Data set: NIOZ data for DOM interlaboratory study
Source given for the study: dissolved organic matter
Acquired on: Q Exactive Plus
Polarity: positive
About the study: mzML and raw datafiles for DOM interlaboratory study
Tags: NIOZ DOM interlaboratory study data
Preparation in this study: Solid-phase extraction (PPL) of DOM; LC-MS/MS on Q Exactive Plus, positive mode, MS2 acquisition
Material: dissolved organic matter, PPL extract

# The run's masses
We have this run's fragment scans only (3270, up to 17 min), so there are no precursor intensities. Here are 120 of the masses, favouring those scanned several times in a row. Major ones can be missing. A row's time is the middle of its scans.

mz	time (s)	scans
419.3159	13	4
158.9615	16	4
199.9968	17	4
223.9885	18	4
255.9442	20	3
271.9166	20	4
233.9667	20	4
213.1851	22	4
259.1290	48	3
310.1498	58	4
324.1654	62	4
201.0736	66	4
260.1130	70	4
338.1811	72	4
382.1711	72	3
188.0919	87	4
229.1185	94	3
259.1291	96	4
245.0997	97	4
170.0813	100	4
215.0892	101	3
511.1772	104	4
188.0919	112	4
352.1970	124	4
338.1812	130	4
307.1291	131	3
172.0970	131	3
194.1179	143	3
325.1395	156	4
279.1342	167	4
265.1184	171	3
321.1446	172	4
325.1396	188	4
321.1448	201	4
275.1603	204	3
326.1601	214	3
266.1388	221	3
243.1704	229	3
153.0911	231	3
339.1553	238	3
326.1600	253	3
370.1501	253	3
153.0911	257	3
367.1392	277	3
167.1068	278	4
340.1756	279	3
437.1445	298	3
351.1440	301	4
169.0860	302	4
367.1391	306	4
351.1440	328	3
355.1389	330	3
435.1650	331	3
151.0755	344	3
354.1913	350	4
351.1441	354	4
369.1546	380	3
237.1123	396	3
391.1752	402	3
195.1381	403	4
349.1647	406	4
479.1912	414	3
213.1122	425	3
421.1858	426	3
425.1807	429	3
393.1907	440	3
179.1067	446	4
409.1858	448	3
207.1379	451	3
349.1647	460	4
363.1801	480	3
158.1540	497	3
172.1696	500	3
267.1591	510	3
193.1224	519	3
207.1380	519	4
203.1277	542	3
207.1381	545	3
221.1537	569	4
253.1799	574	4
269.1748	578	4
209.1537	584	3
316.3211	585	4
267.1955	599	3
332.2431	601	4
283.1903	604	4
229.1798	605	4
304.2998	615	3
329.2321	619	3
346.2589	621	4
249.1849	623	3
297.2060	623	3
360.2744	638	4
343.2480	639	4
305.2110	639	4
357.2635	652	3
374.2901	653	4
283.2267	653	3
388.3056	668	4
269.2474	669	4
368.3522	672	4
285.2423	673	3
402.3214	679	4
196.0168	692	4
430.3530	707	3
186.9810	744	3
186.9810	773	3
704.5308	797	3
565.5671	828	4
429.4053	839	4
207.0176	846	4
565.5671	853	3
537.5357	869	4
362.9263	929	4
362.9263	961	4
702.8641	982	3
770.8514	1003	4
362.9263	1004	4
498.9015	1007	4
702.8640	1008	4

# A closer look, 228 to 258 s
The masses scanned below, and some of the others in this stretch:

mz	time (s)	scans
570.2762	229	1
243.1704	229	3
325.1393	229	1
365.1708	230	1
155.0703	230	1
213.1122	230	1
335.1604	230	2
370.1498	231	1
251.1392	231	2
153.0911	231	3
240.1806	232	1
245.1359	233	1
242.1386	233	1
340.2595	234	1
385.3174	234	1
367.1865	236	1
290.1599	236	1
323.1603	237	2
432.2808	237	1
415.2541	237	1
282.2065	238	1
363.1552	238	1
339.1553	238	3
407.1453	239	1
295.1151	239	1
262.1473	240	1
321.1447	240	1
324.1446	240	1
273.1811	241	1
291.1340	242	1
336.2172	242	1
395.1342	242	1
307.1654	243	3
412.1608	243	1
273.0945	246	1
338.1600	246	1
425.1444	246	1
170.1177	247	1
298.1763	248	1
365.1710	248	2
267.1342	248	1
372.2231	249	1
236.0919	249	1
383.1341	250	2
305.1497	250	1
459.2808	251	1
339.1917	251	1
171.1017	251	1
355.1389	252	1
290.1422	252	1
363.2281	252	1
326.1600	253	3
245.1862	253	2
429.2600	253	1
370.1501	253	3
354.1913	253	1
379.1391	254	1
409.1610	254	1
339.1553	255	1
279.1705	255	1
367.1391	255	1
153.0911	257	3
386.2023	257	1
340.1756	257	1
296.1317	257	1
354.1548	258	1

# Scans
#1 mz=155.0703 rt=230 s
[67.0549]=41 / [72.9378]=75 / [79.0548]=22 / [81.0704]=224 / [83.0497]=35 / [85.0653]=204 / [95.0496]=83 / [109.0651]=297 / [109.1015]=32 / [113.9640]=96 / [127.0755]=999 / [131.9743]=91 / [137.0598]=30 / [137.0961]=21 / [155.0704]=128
The ion is C8H11O3+.
Peaks: 155.0704 = C8H11O3+ (precursor); 127.0755 = C7H11O2+; 109.0651 = C7H9O+; 95.0496 = C6H7O+; 85.0653 = C5H9O+; 81.0704 = C6H9+; 67.0549 = C5H7+

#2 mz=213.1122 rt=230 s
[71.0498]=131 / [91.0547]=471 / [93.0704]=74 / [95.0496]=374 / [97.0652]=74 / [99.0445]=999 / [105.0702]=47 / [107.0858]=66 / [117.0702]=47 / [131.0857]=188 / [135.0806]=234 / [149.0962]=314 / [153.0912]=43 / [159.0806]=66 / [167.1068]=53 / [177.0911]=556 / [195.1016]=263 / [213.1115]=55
The ion is C11H17O4+.
Peaks: 213.1115 = C11H17O4+ (precursor); 195.1016 = C11H15O3+; 177.0911 = C11H13O2+; 167.1068 = C10H15O2+; 159.0806 = C11H11O+; 153.0912 = C9H13O2+; 149.0962 = C10H13O+; 135.0806 = C9H11O+; 131.0857 = C10H11+; 117.0702 = C9H9+; 107.0858 = C8H11+; 105.0702 = C8H9+; 99.0445 = C5H7O2+; 97.0652 = C6H9O+; 95.0496 = C6H7O+; 93.0704 = C7H9+; 91.0547 = C7H7+; 71.0498 = C4H7O+

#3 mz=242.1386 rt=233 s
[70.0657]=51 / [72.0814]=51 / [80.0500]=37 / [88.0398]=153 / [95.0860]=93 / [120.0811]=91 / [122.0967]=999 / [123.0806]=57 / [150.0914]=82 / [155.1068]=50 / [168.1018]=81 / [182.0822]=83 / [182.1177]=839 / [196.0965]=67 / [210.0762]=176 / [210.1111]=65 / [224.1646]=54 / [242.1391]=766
Tentatively C=C(C)C1CNC(C(=O)OC)C1CC(=O)OC (C12H19NO4, [M+H]+). Class: Carboxylic acids and derivatives.
Candidates for C12H19NO4 [M+H]+, with the chance of each: C=C(C)C1CNC(C(=O)OC)C1CC(=O)OC, p=0.60; not listed, p=0.40
Peaks: 242.1391 = C12H20NO4+ (precursor); 196.0965 = C10H14NO3+; 182.1177 = C10H16NO2+; 182.0822 = C9H12NO3+; 168.1018 = C9H14NO2+; 155.1068 = C9H15O2+; 150.0914 = C9H12NO+; 123.0806 = C8H11O+; 122.0967 = C8H12N+; 120.0811 = C8H10N+; 95.0860 = C7H11+; 88.0398 = C3H6NO2+; 72.0814 = C4H10N+; 70.0657 = C4H8N+

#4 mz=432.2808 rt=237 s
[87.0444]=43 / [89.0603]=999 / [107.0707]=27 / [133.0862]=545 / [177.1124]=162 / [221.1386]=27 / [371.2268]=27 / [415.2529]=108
Likely Nonaethylene glycol, OCCOCCOCCOCCOCCOCCOCCOCCOCCO (C18H38O10, [M+NH4]+).
Candidates for C18H38O10 [M+NH4]+, with the chance of each: Nonaethylene glycol, OCCOCCOCCOCCOCCOCCOCCOCCOCCO, p=0.88; not listed, p=0.12
Peaks: 177.1124 = C8H17O4+ (piece *CCOCCOCCOCCO); 133.0862 = C6H13O3+ (piece *CCOCCOCCO); 89.0603 = C4H9O2+ (piece *CCOCCO); 87.0444 = C4H7O2+

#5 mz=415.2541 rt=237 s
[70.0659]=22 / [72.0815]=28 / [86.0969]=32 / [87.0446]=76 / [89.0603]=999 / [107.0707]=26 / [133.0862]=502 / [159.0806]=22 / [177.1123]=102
Comes out with scan 4, and together they fit one molecule, C18H38O10, as [M+NH4]+ there and [M+H]+ here. Likely Nonaethylene glycol, OCCOCCOCCOCCOCCOCCOCCOCCOCCO (C18H38O10, [M+H]+). Class: Organooxygen compounds.
Candidates for C18H38O10 [M+H]+, with the chance of each: Nonaethylene glycol, OCCOCCOCCOCCOCCOCCOCCOCCOCCO, p=0.90; not listed, p=0.10
Peaks: 177.1123 = C8H17O4+ (piece *CCOCCOCCOCCO); 133.0862 = C6H13O3+ (piece *CCOCCOCCO); 89.0603 = C4H9O2+ (piece *CCOCCO); 87.0446 = C4H7O2+

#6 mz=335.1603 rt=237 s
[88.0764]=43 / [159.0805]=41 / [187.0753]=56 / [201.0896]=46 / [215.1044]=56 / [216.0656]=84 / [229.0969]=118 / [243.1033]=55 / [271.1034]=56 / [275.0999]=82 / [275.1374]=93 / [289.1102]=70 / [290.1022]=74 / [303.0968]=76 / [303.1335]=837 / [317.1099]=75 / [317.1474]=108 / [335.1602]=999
Best ion formula, uncertain: C17H23N2O5+.

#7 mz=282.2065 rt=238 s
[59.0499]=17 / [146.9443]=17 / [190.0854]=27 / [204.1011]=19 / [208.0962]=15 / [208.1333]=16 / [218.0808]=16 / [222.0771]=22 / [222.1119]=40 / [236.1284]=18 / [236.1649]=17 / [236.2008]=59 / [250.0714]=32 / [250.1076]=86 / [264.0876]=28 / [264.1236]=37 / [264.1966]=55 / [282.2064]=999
Best ion formula, uncertain: C16H28NO3+. Another ion of the same compound would help confirm this.

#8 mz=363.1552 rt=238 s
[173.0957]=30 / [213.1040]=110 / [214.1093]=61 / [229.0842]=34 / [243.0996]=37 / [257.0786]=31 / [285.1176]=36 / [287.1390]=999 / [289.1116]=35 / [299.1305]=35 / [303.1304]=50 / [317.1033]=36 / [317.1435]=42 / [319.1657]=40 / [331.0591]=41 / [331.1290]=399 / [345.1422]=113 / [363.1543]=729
Ion C18H23N2O6+, likely [M+H]+ of C18H22N2O6; structure open.
Peaks: 363.1543 = C18H23N2O6+ (precursor); 331.1290 = C17H19N2O5+; 319.1657 = C17H23N2O4+; 287.1390 = C16H19N2O3+

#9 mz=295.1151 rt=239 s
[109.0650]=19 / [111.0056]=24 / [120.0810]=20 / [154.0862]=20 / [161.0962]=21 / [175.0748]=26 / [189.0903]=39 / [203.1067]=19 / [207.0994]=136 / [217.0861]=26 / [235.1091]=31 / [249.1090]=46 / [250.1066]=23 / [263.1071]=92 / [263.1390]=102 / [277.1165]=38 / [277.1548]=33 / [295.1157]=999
By mass alone: 154.0862 C8H12NO2+, 120.0810 C8H10N+, 109.0650 C7H9O+.

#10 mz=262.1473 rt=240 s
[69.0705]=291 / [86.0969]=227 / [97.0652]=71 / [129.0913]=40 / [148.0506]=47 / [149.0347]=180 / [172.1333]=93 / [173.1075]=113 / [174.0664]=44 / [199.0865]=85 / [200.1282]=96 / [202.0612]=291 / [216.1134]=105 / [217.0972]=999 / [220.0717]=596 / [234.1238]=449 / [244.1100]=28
By mass alone: 172.1333 C9H18NO2+, 97.0652 C6H9O+, 86.0969 C5H12N+, 69.0705 C5H9+. Possible markers: 86.0969 (leucine or isoleucine immonium).

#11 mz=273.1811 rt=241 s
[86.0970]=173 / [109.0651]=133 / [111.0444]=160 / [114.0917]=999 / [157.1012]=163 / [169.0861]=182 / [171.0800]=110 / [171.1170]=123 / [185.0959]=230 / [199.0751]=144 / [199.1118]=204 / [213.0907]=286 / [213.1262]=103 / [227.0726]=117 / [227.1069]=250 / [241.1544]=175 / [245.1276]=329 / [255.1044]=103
Ion C13H25N2O4+, likely [M+H]+ of C13H24N2O4; structure open.

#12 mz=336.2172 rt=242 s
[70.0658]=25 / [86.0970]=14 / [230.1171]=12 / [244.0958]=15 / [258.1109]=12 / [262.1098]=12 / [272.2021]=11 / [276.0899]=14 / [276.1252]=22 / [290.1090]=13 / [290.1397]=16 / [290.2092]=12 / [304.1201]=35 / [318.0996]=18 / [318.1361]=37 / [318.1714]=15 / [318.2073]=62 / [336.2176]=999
Best ion formula, uncertain: C19H30NO4+.

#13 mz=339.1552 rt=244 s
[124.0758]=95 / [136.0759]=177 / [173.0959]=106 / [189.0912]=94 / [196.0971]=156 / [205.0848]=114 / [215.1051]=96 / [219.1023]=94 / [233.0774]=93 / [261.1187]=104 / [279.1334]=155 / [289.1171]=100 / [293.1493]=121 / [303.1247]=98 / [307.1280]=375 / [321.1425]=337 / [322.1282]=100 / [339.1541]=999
Ion C16H23N2O6+, likely [M+H]+ of C16H22N2O6; structure open.

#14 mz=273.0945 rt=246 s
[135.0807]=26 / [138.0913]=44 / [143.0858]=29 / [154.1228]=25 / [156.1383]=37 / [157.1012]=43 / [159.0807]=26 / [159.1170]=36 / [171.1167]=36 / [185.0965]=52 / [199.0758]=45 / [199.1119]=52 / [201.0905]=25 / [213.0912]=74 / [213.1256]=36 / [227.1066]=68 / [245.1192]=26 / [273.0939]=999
By mass alone: 159.1170 C12H15+, 159.0807 C11H11O+, 157.1012 C12H13+, 143.0858 C11H11+, 138.0913 C8H12NO+, 135.0807 C9H11O+.

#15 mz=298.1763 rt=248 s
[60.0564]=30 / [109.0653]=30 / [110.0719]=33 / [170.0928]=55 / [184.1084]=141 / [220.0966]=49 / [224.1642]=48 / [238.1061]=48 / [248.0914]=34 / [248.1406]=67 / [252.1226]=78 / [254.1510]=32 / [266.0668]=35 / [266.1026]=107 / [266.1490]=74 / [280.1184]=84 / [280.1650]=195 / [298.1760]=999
Best ion formula, uncertain: C14H24N3O4+. Another ion of the same compound would help confirm this.

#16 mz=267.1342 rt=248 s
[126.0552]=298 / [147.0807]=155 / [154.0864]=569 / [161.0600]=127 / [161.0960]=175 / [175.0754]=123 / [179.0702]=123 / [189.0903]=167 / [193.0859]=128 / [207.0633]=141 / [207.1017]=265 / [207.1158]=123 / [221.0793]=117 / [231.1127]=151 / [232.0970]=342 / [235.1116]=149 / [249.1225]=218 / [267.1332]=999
Precursor loses H2O + NH3 to 232.0970, 2 H2O to 231.1127. Formula candidates: C13H19N2O4+ 0.91. If right, neutral C13H18N2O4, [M+H]+. If C13H19N2O4+: assigned ions: 232.0970 C13H14NO3+, 231.1127 C13H15N2O2+, 207.1017 C12H15O3+, 193.0859 C11H13O3+, 179.0702 C10H11O3+, 175.0754 C11H11O2+, 161.0960 C11H13O+, 161.0600 C10H9O2+, 154.0864 C8H12NO2+, 147.0807 C10H11O+, 126.0552 C6H8NO2+.

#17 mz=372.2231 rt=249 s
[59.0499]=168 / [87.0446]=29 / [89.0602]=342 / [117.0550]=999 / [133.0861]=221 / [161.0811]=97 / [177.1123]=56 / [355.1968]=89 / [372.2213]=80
Likely COC(=O)COCCOCCOCCOCCOCCOCCO (C15H30O9, [M+NH4]+).
Candidates for C15H30O9 [M+NH4]+, with the chance of each: COC(=O)COCCOCCOCCOCCOCCOCCO, p=0.73; O=C(O)CCOCCOCCOCCOCCOCCOCCO, p=0.05; not listed, p=0.22
Peaks: 372.2213 = C15H34NO9+ (precursor); 355.1968 = C15H31O9+; 177.1123 = C8H17O4+ (piece *CCOCCOCCOCCO); 161.0811 = C7H13O4+; 133.0861 = C6H13O3+ (piece *CCOCCOCCO); 117.0550 = C5H9O3+; 89.0602 = C4H9O2+ (piece *CCOCCO); 59.0499 = C3H7O+

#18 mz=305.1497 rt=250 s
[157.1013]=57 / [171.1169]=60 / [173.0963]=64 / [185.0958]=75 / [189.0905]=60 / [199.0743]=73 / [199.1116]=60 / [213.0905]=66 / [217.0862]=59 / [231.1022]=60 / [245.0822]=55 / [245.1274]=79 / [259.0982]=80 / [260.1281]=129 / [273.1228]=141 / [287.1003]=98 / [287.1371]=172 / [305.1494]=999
Best ion formula, uncertain: C16H21N2O4+.
Peaks: 305.1494 = C16H21N2O4+ (precursor); 260.1281 = C15H18NO3+; 259.0982 = C15H15O4+; 245.0822 = C14H13O4+; 231.1022 = C14H15O3+; 217.0862 = C13H13O3+; 199.1116 = C14H15O+; 185.0958 = C13H13O+; 173.0963 = C12H13O+; 171.1169 = C13H15+; 157.1013 = C12H13+

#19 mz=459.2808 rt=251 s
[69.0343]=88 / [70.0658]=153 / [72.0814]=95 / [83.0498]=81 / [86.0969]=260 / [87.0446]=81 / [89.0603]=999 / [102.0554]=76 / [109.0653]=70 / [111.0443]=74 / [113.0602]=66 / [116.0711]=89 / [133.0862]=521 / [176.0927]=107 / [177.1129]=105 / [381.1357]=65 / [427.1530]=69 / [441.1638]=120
By mass alone: 133.0862 C6H13O3+, 116.0711 C5H10NO2+, 113.0602 C6H9O2+, 111.0443 C6H7O2+, 109.0653 C7H9O+, 102.0554 C4H8NO2+, 89.0603 C4H9O2+, 87.0446 C4H7O2+, 86.0969 C5H12N+, 83.0498 C5H7O+, 72.0814 C4H10N+, 70.0658 C4H8N+. Possible markers: 133.0862 (polyethylene glycol unit), 89.0603 (polyethylene glycol unit), 86.0969 (leucine or isoleucine immonium).

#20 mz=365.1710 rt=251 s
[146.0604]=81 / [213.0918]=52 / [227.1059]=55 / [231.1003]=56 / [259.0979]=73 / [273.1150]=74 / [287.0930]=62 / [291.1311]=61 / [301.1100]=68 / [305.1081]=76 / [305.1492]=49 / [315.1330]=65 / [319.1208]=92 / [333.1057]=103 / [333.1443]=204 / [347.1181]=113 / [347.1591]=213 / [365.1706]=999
The ion is C18H25N2O6+. A better scan would help confirm this.

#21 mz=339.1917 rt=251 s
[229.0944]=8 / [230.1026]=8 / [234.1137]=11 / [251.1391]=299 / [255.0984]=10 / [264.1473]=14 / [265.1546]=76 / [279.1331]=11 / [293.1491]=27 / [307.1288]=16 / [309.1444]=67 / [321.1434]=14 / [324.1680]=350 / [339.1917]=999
Best ion formula, uncertain: C17H27N2O5+.
Peaks: 339.1917 = C17H27N2O5+ (precursor); 324.1680 = C16H24N2O5+•; 265.1546 = C14H21N2O3+; 251.1391 = C13H19N2O3+

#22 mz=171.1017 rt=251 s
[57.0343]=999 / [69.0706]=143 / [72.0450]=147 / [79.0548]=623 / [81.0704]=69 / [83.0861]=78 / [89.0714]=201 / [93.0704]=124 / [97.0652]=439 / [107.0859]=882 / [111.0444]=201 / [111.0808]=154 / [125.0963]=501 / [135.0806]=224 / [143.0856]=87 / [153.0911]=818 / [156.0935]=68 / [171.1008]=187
Ion C9H15O3+, likely [M+H]+ of C9H14O3; structure open.
Candidates for C9H14O3 [M+H]+, with the chance of each: 5-(3-oxopentyl)oxolan-2-one, CCC(=O)CCC1CCC(=O)O1, p=0.20; not listed, p=0.80
Peaks: 171.1008 = C9H15O3+ (precursor); 153.0911 = C9H13O2+; 135.0806 = C9H11O+; 125.0963 = C8H13O+; 111.0808 = C7H11O+; 111.0444 = C6H7O2+; 107.0859 = C8H11+; 97.0652 = C6H9O+; 93.0704 = C7H9+; 83.0861 = C6H11+; 81.0704 = C6H9+; 79.0548 = C6H7+; 69.0706 = C5H9+; 57.0343 = C3H5O+

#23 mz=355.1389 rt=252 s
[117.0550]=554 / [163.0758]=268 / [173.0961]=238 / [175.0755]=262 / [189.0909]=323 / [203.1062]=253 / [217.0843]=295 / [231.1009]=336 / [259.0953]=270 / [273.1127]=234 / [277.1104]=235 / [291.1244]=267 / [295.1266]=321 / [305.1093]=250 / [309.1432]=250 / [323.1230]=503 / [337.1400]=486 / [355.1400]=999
The ion is C17H23O8+. A better scan would help confirm this.

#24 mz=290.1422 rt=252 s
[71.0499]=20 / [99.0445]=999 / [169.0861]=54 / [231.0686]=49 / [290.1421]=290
Best ion formula, uncertain: C13H24NO4S+.
Peaks: 290.1421 = C13H24NO4S+ (precursor); 231.0686 = C10H15O4S+; 169.0861 = C9H13O3+; 99.0445 = C5H7O2+

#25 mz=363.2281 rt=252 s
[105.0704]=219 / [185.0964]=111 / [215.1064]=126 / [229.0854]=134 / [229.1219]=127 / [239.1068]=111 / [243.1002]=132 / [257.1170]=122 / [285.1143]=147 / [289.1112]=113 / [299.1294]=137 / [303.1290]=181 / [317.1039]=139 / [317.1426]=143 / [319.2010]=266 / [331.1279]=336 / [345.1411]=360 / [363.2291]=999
By mass alone: 105.0704 C8H9+.

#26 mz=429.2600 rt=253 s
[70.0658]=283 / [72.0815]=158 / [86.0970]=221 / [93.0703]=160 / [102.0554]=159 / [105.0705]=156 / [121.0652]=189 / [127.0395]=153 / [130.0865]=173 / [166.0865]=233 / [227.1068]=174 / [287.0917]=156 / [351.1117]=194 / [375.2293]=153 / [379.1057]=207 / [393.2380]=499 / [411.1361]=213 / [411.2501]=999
Best ion formula, uncertain: C21H37N2O7+.
Peaks: 411.2501 = C21H35N2O6+; 375.2293 = C21H31N2O4+; 227.1068 = C15H15O2+; 166.0865 = C9H12NO2+; 130.0865 = C6H12NO2+; 127.0395 = C6H7O3+; 121.0652 = C8H9O+; 105.0705 = C8H9+; 102.0554 = C4H8NO2+; 93.0703 = C7H9+; 86.0970 = C5H12N+; 72.0815 = C4H10N+; 70.0658 = C4H8N+

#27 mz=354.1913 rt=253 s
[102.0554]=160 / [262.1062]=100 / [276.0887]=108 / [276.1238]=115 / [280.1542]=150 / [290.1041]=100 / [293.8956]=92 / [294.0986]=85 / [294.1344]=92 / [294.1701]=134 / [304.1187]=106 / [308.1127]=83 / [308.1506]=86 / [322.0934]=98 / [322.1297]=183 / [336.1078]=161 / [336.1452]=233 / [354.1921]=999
Best ion formula, uncertain: C18H28NO6+. The call may need more than this one scan.

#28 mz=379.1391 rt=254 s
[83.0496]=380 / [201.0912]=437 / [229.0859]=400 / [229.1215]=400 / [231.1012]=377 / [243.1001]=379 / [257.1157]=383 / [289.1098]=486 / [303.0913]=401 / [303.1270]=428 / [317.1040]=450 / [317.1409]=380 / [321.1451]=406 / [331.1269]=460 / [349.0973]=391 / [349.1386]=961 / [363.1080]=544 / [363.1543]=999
The ion is C19H23O8+. A better scan would help confirm this.

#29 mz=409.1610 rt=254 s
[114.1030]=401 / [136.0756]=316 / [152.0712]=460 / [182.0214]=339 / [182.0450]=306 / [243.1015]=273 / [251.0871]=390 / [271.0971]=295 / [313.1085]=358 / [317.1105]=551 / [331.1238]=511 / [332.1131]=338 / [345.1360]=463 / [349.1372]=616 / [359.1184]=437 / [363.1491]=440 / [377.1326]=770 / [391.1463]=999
By mass alone: 152.0712 C8H10NO2+, 136.0756 C8H10NO+, 114.1030 C5H12N3+. Possible markers: 136.0756 (tyrosine immonium).

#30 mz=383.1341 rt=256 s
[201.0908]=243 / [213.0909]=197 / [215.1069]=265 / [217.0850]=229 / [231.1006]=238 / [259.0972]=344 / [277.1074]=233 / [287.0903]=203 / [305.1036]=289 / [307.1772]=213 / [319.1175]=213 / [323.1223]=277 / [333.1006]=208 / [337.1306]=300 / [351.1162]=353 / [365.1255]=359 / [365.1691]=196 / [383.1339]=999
Ion C18H23O9+, likely [M+H]+ of C18H22O9; structure open.
Peaks: 383.1339 = C18H23O9+ (precursor); 305.1036 = C16H17O6+; 277.1074 = C15H17O5+; 259.0972 = C15H15O4+; 215.1069 = C14H15O2+; 213.0909 = C14H13O2+; 201.0908 = C13H13O2+

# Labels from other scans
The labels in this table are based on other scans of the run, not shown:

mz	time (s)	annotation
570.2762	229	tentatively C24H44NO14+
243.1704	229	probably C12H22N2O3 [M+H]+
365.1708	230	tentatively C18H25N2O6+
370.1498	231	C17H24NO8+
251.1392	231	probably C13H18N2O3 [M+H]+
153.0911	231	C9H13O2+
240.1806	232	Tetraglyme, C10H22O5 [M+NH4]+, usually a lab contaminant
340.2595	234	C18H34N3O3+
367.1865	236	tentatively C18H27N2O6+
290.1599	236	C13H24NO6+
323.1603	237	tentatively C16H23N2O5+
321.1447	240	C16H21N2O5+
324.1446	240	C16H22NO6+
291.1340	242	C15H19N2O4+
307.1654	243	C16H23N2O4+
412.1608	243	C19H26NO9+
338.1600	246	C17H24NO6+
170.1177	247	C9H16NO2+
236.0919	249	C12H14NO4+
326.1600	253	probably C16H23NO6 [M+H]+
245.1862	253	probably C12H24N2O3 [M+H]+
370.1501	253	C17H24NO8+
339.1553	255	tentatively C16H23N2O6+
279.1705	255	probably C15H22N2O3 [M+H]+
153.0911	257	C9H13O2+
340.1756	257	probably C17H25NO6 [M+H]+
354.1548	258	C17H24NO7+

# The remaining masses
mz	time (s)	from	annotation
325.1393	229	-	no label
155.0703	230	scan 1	C8H11O3+
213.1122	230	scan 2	C11H17O4+
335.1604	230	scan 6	tentatively C17H23N2O5+
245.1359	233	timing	probably [M+Na]+ of the molecule that gives 240.1806 (Tetraglyme), usually a lab contaminant
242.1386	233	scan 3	tentatively C=C(C)C1CNC(C(=O)OC)C1CC(=O)OC, C12H19NO4 [M+H]+
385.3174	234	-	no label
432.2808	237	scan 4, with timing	probably [M+NH4]+ of the molecule that gives 415.2541 (likely Nonaethylene glycol), usually a lab contaminant
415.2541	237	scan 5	likely Nonaethylene glycol, C18H38O10 [M+H]+, usually a lab contaminant
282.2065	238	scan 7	tentatively C16H28NO3+
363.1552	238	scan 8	probably C18H22N2O6 [M+H]+
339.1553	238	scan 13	probably C16H22N2O6 [M+H]+
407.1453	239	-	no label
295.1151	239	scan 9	no label
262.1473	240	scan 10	no label
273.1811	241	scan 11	probably C13H24N2O4 [M+H]+
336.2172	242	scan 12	tentatively C19H30NO4+
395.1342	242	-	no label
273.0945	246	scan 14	no label
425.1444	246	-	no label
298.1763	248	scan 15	tentatively C14H24N3O4+
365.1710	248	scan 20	probably C18H25N2O6+
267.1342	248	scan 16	no label
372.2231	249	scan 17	likely COC(=O)COCCOCCOCCOCCOCCOCCO, C15H30O9 [M+NH4]+, usually a lab contaminant
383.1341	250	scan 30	probably C18H22O9 [M+H]+
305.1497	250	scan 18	tentatively C16H21N2O4+
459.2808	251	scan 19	no label
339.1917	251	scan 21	tentatively C17H27N2O5+
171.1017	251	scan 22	probably C9H14O3 [M+H]+
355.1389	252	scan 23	probably C17H23O8+
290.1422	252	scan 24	tentatively C13H24NO4S+
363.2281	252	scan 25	no label
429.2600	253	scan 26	tentatively C21H37N2O7+
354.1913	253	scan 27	tentatively C18H28NO6+
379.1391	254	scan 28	probably C19H23O8+
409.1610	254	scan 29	no label
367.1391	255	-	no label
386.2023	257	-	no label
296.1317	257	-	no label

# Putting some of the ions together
- At 232 s, 2 masses probably come from one molecule, Tetraglyme (C10H22O5), usually a lab contaminant: 240.1806 [M+NH4]+ and 245.1359 [M+Na]+.
- At 237 s, 2 masses probably come from one molecule, likely Nonaethylene glycol (C18H38O10), usually a lab contaminant: 415.2541 [M+H]+ and 432.2808 [M+NH4]+.